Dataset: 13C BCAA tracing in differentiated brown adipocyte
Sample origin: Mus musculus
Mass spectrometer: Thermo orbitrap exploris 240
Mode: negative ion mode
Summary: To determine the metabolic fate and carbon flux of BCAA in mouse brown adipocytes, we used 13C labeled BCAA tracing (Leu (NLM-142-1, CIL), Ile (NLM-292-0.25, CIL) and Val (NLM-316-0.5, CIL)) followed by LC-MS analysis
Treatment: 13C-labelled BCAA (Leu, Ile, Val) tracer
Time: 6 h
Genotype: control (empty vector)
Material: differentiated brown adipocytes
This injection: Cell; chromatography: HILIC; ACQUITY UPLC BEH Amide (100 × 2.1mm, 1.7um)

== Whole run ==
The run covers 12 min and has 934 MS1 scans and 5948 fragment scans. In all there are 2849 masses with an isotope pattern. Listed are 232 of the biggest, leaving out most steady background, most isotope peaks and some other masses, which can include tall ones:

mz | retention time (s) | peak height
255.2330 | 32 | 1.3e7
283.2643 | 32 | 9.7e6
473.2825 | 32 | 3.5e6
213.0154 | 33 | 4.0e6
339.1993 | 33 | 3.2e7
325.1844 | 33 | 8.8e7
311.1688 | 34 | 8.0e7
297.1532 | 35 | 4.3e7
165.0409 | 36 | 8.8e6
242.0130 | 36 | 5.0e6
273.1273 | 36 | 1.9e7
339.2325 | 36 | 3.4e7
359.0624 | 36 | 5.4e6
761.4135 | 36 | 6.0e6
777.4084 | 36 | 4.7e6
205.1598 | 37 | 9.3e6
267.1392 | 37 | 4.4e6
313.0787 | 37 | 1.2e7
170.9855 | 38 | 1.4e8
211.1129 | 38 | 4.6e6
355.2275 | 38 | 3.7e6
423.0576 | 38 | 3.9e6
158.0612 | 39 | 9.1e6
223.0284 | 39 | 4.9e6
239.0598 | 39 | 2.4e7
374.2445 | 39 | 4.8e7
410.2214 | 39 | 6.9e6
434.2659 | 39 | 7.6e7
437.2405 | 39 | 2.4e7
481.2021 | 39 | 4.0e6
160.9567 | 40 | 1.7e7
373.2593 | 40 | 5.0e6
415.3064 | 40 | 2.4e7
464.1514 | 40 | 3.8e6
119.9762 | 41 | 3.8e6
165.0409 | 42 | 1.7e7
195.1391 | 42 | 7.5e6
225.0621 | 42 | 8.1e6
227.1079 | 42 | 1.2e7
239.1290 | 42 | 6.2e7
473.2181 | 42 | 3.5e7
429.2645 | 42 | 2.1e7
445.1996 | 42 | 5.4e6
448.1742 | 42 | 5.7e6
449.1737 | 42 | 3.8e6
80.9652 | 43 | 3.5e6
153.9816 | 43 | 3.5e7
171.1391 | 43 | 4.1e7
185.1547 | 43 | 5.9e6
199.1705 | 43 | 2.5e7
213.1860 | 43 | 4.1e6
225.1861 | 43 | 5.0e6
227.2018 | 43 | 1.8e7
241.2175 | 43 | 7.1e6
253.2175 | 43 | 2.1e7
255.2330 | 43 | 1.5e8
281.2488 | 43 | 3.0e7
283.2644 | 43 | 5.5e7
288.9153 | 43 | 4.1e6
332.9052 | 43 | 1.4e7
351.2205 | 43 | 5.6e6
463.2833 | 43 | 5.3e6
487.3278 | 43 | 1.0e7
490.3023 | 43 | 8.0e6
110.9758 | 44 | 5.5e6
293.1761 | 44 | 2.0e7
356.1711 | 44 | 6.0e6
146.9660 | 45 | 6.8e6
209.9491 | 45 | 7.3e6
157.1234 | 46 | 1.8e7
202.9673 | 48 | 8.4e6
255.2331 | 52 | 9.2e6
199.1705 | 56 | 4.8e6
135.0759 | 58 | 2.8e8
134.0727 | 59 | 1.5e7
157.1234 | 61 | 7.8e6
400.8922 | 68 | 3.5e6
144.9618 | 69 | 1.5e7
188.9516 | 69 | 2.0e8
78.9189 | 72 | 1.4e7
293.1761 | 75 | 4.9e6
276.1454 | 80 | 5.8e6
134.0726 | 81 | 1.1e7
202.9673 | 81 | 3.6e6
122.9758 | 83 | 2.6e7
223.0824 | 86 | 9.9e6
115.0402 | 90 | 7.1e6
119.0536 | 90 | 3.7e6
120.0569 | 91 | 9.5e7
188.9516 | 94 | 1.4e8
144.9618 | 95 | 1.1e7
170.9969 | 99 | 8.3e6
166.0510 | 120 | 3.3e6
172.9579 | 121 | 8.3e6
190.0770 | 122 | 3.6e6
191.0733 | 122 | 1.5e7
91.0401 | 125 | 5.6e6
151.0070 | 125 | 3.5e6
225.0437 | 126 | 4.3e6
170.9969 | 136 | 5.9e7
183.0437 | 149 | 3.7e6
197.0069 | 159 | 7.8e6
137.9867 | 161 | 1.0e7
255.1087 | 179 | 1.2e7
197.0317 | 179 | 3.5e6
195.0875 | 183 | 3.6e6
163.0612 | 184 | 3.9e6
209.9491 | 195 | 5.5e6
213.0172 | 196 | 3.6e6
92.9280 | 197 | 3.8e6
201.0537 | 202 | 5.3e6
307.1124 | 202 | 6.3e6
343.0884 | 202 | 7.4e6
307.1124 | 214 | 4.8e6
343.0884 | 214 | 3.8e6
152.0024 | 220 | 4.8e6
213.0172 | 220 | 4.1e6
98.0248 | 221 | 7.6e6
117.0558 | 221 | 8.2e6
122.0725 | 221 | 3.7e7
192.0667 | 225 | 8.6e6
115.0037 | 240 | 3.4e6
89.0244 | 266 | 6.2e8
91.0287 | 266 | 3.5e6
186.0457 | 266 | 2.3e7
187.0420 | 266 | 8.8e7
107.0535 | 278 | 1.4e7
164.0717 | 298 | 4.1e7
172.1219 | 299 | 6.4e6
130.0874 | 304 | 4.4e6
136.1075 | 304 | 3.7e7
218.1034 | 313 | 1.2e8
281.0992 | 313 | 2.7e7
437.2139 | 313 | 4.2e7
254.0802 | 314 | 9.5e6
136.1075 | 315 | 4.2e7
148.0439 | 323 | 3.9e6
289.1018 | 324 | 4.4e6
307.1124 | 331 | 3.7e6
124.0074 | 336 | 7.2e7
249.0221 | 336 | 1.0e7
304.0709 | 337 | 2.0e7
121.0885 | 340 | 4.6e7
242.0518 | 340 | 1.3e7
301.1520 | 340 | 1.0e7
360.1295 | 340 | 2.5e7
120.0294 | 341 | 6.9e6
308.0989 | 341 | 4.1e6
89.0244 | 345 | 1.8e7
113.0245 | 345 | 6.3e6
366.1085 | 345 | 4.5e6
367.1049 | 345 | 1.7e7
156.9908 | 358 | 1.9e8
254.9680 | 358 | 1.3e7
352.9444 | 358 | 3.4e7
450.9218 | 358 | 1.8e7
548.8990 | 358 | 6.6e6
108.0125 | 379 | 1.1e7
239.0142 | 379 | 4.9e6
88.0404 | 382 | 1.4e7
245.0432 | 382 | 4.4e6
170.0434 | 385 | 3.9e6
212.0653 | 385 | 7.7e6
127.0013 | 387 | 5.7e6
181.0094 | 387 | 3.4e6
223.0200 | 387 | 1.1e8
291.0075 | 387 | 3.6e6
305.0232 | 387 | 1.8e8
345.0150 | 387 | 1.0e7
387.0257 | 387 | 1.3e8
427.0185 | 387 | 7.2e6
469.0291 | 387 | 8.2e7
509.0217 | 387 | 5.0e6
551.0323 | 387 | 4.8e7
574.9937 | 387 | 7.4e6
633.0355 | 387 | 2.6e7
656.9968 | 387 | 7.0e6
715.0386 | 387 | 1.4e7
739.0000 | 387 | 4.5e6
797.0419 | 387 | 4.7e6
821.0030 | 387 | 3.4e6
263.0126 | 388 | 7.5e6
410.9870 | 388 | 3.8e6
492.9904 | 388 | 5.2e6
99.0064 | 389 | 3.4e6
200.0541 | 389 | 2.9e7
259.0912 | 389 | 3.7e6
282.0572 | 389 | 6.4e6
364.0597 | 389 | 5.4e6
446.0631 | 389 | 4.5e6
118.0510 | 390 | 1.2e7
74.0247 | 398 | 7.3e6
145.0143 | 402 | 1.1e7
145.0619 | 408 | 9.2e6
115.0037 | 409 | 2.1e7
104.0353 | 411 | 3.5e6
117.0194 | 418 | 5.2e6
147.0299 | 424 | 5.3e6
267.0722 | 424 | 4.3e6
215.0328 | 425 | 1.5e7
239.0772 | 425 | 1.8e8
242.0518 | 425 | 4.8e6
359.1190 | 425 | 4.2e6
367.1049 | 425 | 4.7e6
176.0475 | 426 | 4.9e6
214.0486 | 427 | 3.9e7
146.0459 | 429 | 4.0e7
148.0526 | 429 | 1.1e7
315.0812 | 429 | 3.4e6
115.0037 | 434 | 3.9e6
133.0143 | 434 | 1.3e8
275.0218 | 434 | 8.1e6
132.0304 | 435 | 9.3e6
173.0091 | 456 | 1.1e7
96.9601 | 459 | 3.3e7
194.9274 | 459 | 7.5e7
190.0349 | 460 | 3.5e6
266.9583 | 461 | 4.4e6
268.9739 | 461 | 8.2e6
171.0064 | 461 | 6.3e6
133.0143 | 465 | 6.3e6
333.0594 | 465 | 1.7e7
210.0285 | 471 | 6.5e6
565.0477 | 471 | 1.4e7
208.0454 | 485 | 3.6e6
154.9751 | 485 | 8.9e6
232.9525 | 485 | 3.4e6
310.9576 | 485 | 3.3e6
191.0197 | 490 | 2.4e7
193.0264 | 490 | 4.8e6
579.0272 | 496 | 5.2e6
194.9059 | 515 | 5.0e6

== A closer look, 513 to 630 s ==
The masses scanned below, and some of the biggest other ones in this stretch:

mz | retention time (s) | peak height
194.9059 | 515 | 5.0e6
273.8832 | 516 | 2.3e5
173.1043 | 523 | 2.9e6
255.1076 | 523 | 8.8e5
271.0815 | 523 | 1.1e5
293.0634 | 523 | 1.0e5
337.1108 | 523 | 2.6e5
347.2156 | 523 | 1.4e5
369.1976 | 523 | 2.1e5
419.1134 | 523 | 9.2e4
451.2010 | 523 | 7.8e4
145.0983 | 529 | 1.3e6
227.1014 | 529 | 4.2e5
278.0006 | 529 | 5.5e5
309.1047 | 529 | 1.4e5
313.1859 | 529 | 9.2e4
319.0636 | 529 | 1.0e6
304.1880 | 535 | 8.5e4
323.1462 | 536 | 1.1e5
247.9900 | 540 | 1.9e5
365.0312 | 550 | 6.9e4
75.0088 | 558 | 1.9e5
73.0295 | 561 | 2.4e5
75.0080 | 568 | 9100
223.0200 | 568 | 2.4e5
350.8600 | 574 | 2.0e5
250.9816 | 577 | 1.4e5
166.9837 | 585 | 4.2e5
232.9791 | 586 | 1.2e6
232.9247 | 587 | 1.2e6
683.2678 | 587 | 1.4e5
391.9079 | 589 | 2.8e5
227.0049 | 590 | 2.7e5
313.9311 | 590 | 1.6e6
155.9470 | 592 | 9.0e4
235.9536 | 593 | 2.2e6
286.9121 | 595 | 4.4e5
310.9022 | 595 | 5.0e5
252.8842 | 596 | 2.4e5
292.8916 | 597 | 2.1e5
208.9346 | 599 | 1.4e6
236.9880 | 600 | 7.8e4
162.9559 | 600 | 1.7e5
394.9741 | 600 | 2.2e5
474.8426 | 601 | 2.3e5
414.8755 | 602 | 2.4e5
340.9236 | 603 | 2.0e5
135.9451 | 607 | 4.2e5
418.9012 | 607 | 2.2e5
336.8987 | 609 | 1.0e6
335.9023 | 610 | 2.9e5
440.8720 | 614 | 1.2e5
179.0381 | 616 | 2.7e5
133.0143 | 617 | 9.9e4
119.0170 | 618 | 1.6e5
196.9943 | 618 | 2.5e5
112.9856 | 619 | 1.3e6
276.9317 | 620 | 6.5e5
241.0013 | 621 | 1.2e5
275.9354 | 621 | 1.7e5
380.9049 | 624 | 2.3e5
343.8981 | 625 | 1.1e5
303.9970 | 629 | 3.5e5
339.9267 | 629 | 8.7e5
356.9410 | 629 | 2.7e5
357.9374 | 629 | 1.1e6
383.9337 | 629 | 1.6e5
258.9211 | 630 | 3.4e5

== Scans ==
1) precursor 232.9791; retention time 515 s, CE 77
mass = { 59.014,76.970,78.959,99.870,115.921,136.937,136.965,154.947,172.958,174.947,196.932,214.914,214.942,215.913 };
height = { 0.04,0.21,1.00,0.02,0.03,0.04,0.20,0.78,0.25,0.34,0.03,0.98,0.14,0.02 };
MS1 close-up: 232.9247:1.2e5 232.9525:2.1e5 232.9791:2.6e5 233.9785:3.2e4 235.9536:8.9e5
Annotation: Likely inorganic or metal-containing ion. (p = 0.80) The spectrum may be mixed.

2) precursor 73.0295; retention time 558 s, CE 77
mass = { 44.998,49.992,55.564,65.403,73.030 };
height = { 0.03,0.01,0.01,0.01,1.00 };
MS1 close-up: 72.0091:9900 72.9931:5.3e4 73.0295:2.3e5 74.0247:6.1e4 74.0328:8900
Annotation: Precursor loses C2H4 to 44.998. Ion formula C3H5O2-; adduct and structure open. This scan alone may not settle the call. (p = 0.98).
Structure candidates for C3H6O2 [M-H]-, most likely first:
propionate, CCC(=O)O 0.26
something else 0.74

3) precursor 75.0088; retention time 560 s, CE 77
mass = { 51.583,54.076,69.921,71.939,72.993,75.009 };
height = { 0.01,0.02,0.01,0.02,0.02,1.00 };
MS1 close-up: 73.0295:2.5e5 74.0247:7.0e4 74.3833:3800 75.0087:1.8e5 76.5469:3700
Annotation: C2H3O3-; most likely C2H4O3 as [M-H]-. No structure assigned.

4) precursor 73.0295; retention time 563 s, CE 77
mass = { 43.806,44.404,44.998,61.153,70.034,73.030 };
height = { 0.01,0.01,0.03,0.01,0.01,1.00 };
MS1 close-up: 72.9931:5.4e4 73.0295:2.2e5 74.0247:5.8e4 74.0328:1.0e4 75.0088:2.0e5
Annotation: Precursor loses C2H4 to 44.998. Ion formula C3H5O2-; adduct and structure open. This scan alone may not settle the call.

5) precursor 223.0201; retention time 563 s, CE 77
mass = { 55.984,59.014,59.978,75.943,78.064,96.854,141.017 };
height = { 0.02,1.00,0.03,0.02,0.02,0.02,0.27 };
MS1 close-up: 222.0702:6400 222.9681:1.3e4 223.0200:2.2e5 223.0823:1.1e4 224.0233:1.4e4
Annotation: Reads as salt cluster ion (C6H9O6Na2-). (p = 0.97)

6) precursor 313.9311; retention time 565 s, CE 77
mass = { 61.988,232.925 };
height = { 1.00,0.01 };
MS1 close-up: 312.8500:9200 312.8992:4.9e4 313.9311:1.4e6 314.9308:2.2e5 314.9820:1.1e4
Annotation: Likely inorganic or metal-containing ion. (p = 0.80)

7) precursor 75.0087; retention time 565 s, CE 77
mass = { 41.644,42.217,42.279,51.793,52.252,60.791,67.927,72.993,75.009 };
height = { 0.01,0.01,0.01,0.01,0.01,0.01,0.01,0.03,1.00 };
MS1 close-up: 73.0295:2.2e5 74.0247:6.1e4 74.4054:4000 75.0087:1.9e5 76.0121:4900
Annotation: Ion formula C2H3O3-; adduct and structure open. This scan alone may not settle the call.

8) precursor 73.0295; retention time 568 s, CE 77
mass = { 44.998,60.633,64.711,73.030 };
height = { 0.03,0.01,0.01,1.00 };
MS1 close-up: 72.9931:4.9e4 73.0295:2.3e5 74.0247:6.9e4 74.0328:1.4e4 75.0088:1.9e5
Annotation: Precursor loses C2H4 to 44.998. C3H5O2-; most likely C3H6O2 as [M-H]-. No structure assigned. This scan alone may not settle the call. (p = 0.92).
Structure candidates for C3H6O2 [M-H]-, most likely first:
propionate, CCC(=O)O 0.40
Hydroxyacetone, CC(=O)CO 0.04
Methyl acetate, COC(C)=O 0.04
something else 0.52

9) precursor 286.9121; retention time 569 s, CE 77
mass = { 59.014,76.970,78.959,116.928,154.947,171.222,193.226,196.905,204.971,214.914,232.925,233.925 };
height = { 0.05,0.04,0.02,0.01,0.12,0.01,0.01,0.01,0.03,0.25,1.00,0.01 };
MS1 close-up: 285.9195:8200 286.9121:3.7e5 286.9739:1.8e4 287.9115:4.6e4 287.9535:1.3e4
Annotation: Likely inorganic or metal-containing ion. (p = 0.80)

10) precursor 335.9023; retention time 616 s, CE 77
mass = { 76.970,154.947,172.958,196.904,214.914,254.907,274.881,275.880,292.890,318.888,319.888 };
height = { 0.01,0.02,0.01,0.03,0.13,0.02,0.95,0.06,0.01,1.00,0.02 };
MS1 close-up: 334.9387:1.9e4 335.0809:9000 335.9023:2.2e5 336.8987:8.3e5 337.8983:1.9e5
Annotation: Likely inorganic or metal-containing ion. (p = 0.80)

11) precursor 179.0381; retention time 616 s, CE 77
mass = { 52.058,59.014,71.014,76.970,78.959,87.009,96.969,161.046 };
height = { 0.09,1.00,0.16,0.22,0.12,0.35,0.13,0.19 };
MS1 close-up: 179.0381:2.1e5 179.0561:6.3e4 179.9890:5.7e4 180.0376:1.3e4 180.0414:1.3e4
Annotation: C6H11O4S-; most likely C6H12O4S as [M-H]-. No structure assigned. This scan alone may not settle the call. (p = 0.75)

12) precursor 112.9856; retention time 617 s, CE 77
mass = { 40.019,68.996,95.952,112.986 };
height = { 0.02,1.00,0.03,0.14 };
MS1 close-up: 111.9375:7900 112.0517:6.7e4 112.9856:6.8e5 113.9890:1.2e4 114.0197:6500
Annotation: Precursor loses CO2 to 68.996. [M-H]- of C2HF3O2; best candidate, uncertain: Trifluoroacetic acid, O=C(O)C(F)(F)F. (p = 0.60). Likely class: Carboxylic acids and derivatives.
Structure candidates for C2HF3O2 [M-H]-, most likely first:
Trifluoroacetic acid, O=C(O)C(F)(F)F 0.60
2,2-difluoro-2-hydroxyacetyl fluoride, O=C(F)C(O)(F)F 0.07
3,3,4-trifluorodioxetane, FC1OOC1(F)F 0.04
something else 0.29

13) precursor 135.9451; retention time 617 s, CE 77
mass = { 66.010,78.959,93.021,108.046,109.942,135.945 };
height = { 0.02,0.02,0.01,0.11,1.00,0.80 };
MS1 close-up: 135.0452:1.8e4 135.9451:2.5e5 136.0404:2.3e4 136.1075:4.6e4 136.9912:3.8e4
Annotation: Likely inorganic or metal-containing ion. This scan alone may not settle the call. (p = 0.78)

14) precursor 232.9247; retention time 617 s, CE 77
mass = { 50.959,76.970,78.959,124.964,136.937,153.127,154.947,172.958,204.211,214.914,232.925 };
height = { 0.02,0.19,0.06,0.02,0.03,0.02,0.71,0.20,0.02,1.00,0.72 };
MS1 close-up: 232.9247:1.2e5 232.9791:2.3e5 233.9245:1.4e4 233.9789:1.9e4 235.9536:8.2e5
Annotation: Likely inorganic or metal-containing ion. (p = 0.80) The spectrum may be mixed.

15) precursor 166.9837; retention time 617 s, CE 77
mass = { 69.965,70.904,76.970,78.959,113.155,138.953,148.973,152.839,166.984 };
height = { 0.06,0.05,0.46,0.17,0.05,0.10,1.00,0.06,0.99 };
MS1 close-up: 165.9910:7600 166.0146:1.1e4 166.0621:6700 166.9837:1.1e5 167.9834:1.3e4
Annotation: Likely inorganic or metal-containing ion. (p = 0.80)

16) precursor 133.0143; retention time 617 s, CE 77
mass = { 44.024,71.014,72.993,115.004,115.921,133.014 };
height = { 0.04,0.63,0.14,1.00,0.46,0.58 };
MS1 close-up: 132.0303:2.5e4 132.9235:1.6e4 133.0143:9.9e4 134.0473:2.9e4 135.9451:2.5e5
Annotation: Precursor loses H2O to 115.004, C2H4O2 to 72.993. Ion formula C4H5O5-; adduct and structure open. This scan alone may not settle the call. (p = 0.98)

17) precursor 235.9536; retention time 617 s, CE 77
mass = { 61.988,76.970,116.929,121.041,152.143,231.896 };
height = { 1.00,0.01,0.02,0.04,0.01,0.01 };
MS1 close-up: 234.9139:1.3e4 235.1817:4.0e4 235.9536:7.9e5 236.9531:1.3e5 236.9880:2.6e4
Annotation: Formula candidates: C5H3ClN3O4S- 0.20. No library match.

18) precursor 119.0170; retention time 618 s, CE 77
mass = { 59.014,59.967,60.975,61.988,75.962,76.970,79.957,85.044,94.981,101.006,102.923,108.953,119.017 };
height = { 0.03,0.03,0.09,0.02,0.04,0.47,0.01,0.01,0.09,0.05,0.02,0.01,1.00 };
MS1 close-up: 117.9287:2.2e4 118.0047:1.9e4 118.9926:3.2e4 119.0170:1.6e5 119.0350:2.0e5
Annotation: Likely inorganic or metal-containing ion. (p = 0.80) The spectrum may be mixed.

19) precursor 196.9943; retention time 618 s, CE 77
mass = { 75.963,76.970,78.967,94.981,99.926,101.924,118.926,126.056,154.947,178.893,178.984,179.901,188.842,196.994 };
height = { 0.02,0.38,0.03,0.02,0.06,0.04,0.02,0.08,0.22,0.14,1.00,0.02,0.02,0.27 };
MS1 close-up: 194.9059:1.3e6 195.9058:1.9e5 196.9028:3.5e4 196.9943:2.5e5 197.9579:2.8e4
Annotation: Likely inorganic or metal-containing ion. (p = 0.80)

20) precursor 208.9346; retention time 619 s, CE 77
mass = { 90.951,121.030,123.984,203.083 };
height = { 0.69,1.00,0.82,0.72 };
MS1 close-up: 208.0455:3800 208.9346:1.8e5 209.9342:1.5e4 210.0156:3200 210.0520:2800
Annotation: Likely inorganic or metal-containing ion. This scan alone may not settle the call. (p = 0.78)

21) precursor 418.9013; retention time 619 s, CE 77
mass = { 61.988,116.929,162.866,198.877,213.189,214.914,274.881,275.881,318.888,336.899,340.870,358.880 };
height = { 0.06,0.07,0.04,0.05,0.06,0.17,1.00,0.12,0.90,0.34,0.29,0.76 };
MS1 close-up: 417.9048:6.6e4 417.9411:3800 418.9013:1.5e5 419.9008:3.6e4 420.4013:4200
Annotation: Likely inorganic or metal-containing ion. (p = 0.80)

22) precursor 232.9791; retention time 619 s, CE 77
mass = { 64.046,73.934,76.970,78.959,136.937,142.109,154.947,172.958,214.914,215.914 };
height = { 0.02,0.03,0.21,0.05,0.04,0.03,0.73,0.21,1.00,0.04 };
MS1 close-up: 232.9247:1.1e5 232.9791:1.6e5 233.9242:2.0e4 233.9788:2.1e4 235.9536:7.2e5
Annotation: Likely inorganic or metal-containing ion. (p = 0.80)

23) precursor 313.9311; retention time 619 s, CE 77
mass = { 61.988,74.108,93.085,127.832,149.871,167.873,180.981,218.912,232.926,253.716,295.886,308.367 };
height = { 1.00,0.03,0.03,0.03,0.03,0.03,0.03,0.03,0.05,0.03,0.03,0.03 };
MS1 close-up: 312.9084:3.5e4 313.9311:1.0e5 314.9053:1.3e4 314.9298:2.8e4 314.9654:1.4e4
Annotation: Likely inorganic or metal-containing ion. This scan alone may not settle the call. (p = 0.78)

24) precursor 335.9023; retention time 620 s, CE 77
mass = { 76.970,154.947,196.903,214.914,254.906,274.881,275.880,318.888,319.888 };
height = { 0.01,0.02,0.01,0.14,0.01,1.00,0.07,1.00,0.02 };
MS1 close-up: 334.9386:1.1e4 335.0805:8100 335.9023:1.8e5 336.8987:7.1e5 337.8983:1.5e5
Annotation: Likely inorganic or metal-containing ion. (p = 0.80)

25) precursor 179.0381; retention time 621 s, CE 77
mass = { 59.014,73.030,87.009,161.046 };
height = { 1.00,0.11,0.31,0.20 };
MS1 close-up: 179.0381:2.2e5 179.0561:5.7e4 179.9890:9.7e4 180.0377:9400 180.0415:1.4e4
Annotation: Best ion formula, uncertain: C6H11O4S-. (p = 0.52)

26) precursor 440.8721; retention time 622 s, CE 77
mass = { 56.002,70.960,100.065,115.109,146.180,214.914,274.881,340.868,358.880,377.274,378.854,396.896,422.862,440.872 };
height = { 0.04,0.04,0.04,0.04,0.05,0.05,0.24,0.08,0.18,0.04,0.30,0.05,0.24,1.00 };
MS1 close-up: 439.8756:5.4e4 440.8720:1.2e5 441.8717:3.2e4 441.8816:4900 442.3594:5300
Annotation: Likely inorganic or metal-containing ion. (p = 0.80)

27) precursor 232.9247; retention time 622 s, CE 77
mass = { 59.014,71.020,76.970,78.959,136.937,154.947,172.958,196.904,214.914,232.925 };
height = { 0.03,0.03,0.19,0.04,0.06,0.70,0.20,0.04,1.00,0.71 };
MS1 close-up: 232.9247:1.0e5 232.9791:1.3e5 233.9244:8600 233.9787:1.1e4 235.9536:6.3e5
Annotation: Likely inorganic or metal-containing ion. (p = 0.80) The spectrum may be mixed.

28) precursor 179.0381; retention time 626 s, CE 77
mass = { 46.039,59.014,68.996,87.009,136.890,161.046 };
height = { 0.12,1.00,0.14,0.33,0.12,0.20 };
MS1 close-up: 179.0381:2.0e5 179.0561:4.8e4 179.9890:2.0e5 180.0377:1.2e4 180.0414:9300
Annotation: Best ion formula, uncertain: C6H11O4S-. (p = 0.52)

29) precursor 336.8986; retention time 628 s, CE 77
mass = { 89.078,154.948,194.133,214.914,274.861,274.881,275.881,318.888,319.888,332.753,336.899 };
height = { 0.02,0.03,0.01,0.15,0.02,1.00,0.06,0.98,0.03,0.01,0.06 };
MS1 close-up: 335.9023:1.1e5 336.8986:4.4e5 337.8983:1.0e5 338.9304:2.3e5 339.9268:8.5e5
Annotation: Likely inorganic or metal-containing ion. (p = 0.80)

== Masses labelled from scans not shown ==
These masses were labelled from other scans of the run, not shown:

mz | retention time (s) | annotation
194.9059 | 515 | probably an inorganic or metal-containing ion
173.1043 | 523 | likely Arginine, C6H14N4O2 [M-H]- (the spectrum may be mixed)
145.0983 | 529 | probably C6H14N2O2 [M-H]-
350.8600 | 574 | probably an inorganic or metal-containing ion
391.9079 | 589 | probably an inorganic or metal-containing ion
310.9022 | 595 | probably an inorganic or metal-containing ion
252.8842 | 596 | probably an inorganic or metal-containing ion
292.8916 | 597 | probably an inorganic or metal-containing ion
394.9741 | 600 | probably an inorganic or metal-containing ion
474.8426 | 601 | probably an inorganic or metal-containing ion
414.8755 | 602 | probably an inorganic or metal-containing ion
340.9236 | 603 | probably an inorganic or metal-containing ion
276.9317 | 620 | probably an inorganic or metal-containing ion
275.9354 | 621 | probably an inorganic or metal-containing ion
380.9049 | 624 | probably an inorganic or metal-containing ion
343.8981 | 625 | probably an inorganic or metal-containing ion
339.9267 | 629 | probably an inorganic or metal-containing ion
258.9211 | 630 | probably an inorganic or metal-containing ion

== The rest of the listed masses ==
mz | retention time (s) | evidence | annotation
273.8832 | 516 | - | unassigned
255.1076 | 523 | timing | probably [M-H+CH3COONa]- of the molecule that gives 173.1043 (likely Arginine)
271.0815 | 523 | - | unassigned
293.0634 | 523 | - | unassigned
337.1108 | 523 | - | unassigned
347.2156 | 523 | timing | probably [2M-H]- of the molecule that gives 173.1043 (likely Arginine)
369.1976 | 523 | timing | probably [2M+Na-2H]- of the molecule that gives 173.1043 (likely Arginine)
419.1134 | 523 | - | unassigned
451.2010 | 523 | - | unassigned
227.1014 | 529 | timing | probably [M-H+CH3COONa]- of the molecule that gives 145.0983 (C6H14N2O2)
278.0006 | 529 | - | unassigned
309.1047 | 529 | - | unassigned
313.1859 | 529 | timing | probably [2M+Na-2H]- of the molecule that gives 145.0983 (C6H14N2O2)
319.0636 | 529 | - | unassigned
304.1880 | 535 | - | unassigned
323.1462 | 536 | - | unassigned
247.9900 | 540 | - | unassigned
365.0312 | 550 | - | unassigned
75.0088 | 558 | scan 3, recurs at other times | probably C2H4O3 [M-H]- (perhaps background, or a peak's tail)
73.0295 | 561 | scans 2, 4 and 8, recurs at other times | probably C3H6O2 [M-H]- (perhaps background, or a peak's tail)
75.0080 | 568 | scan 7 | probably C2H3O3-
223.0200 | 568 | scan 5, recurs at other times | probably a salt cluster ion (perhaps background, or a peak's tail)
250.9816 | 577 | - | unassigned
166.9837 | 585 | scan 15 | probably an inorganic or metal-containing ion
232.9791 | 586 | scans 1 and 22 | probably an inorganic or metal-containing ion
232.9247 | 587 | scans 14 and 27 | probably an inorganic or metal-containing ion
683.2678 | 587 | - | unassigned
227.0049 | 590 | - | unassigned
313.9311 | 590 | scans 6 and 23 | probably an inorganic or metal-containing ion
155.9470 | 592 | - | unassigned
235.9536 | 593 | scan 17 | unassigned
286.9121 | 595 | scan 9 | probably an inorganic or metal-containing ion
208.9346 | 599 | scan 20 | probably an inorganic or metal-containing ion
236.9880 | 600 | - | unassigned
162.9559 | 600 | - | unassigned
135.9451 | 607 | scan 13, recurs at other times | probably an inorganic or metal-containing ion (perhaps background, or a peak's tail)
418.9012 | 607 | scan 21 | probably an inorganic or metal-containing ion
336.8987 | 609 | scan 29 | probably an inorganic or metal-containing ion
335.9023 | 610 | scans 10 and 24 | probably an inorganic or metal-containing ion
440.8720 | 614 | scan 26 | probably an inorganic or metal-containing ion
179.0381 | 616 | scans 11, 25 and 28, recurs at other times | probably C6H12O4S [M-H]- (perhaps background, or a peak's tail)
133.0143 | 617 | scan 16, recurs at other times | probably C4H5O5- (perhaps background, or a peak's tail)
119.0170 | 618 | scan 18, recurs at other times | probably an inorganic or metal-containing ion (perhaps background, or a peak's tail)
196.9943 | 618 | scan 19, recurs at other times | probably an inorganic or metal-containing ion (perhaps background, or a peak's tail)
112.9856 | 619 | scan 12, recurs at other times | tentatively Trifluoroacetic acid, C2HF3O2 [M-H]-, usually a lab contaminant (perhaps background, or a peak's tail)
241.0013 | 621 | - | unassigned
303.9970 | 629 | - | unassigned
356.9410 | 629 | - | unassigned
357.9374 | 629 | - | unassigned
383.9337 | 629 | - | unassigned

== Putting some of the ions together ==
- At 523 s, 4 masses probably come from one molecule, likely Arginine (C6H14N4O2): 173.1043 [M-H]-, 255.1076 [M-H+CH3COONa]-, 347.2156 [2M-H]- and 369.1976 [2M+Na-2H]-.
- At 529 s, 3 masses probably come from one molecule, C6H14N2O2: 145.0983 [M-H]-, 227.1014 [M-H+CH3COONa]- and 313.1859 [2M+Na-2H]-.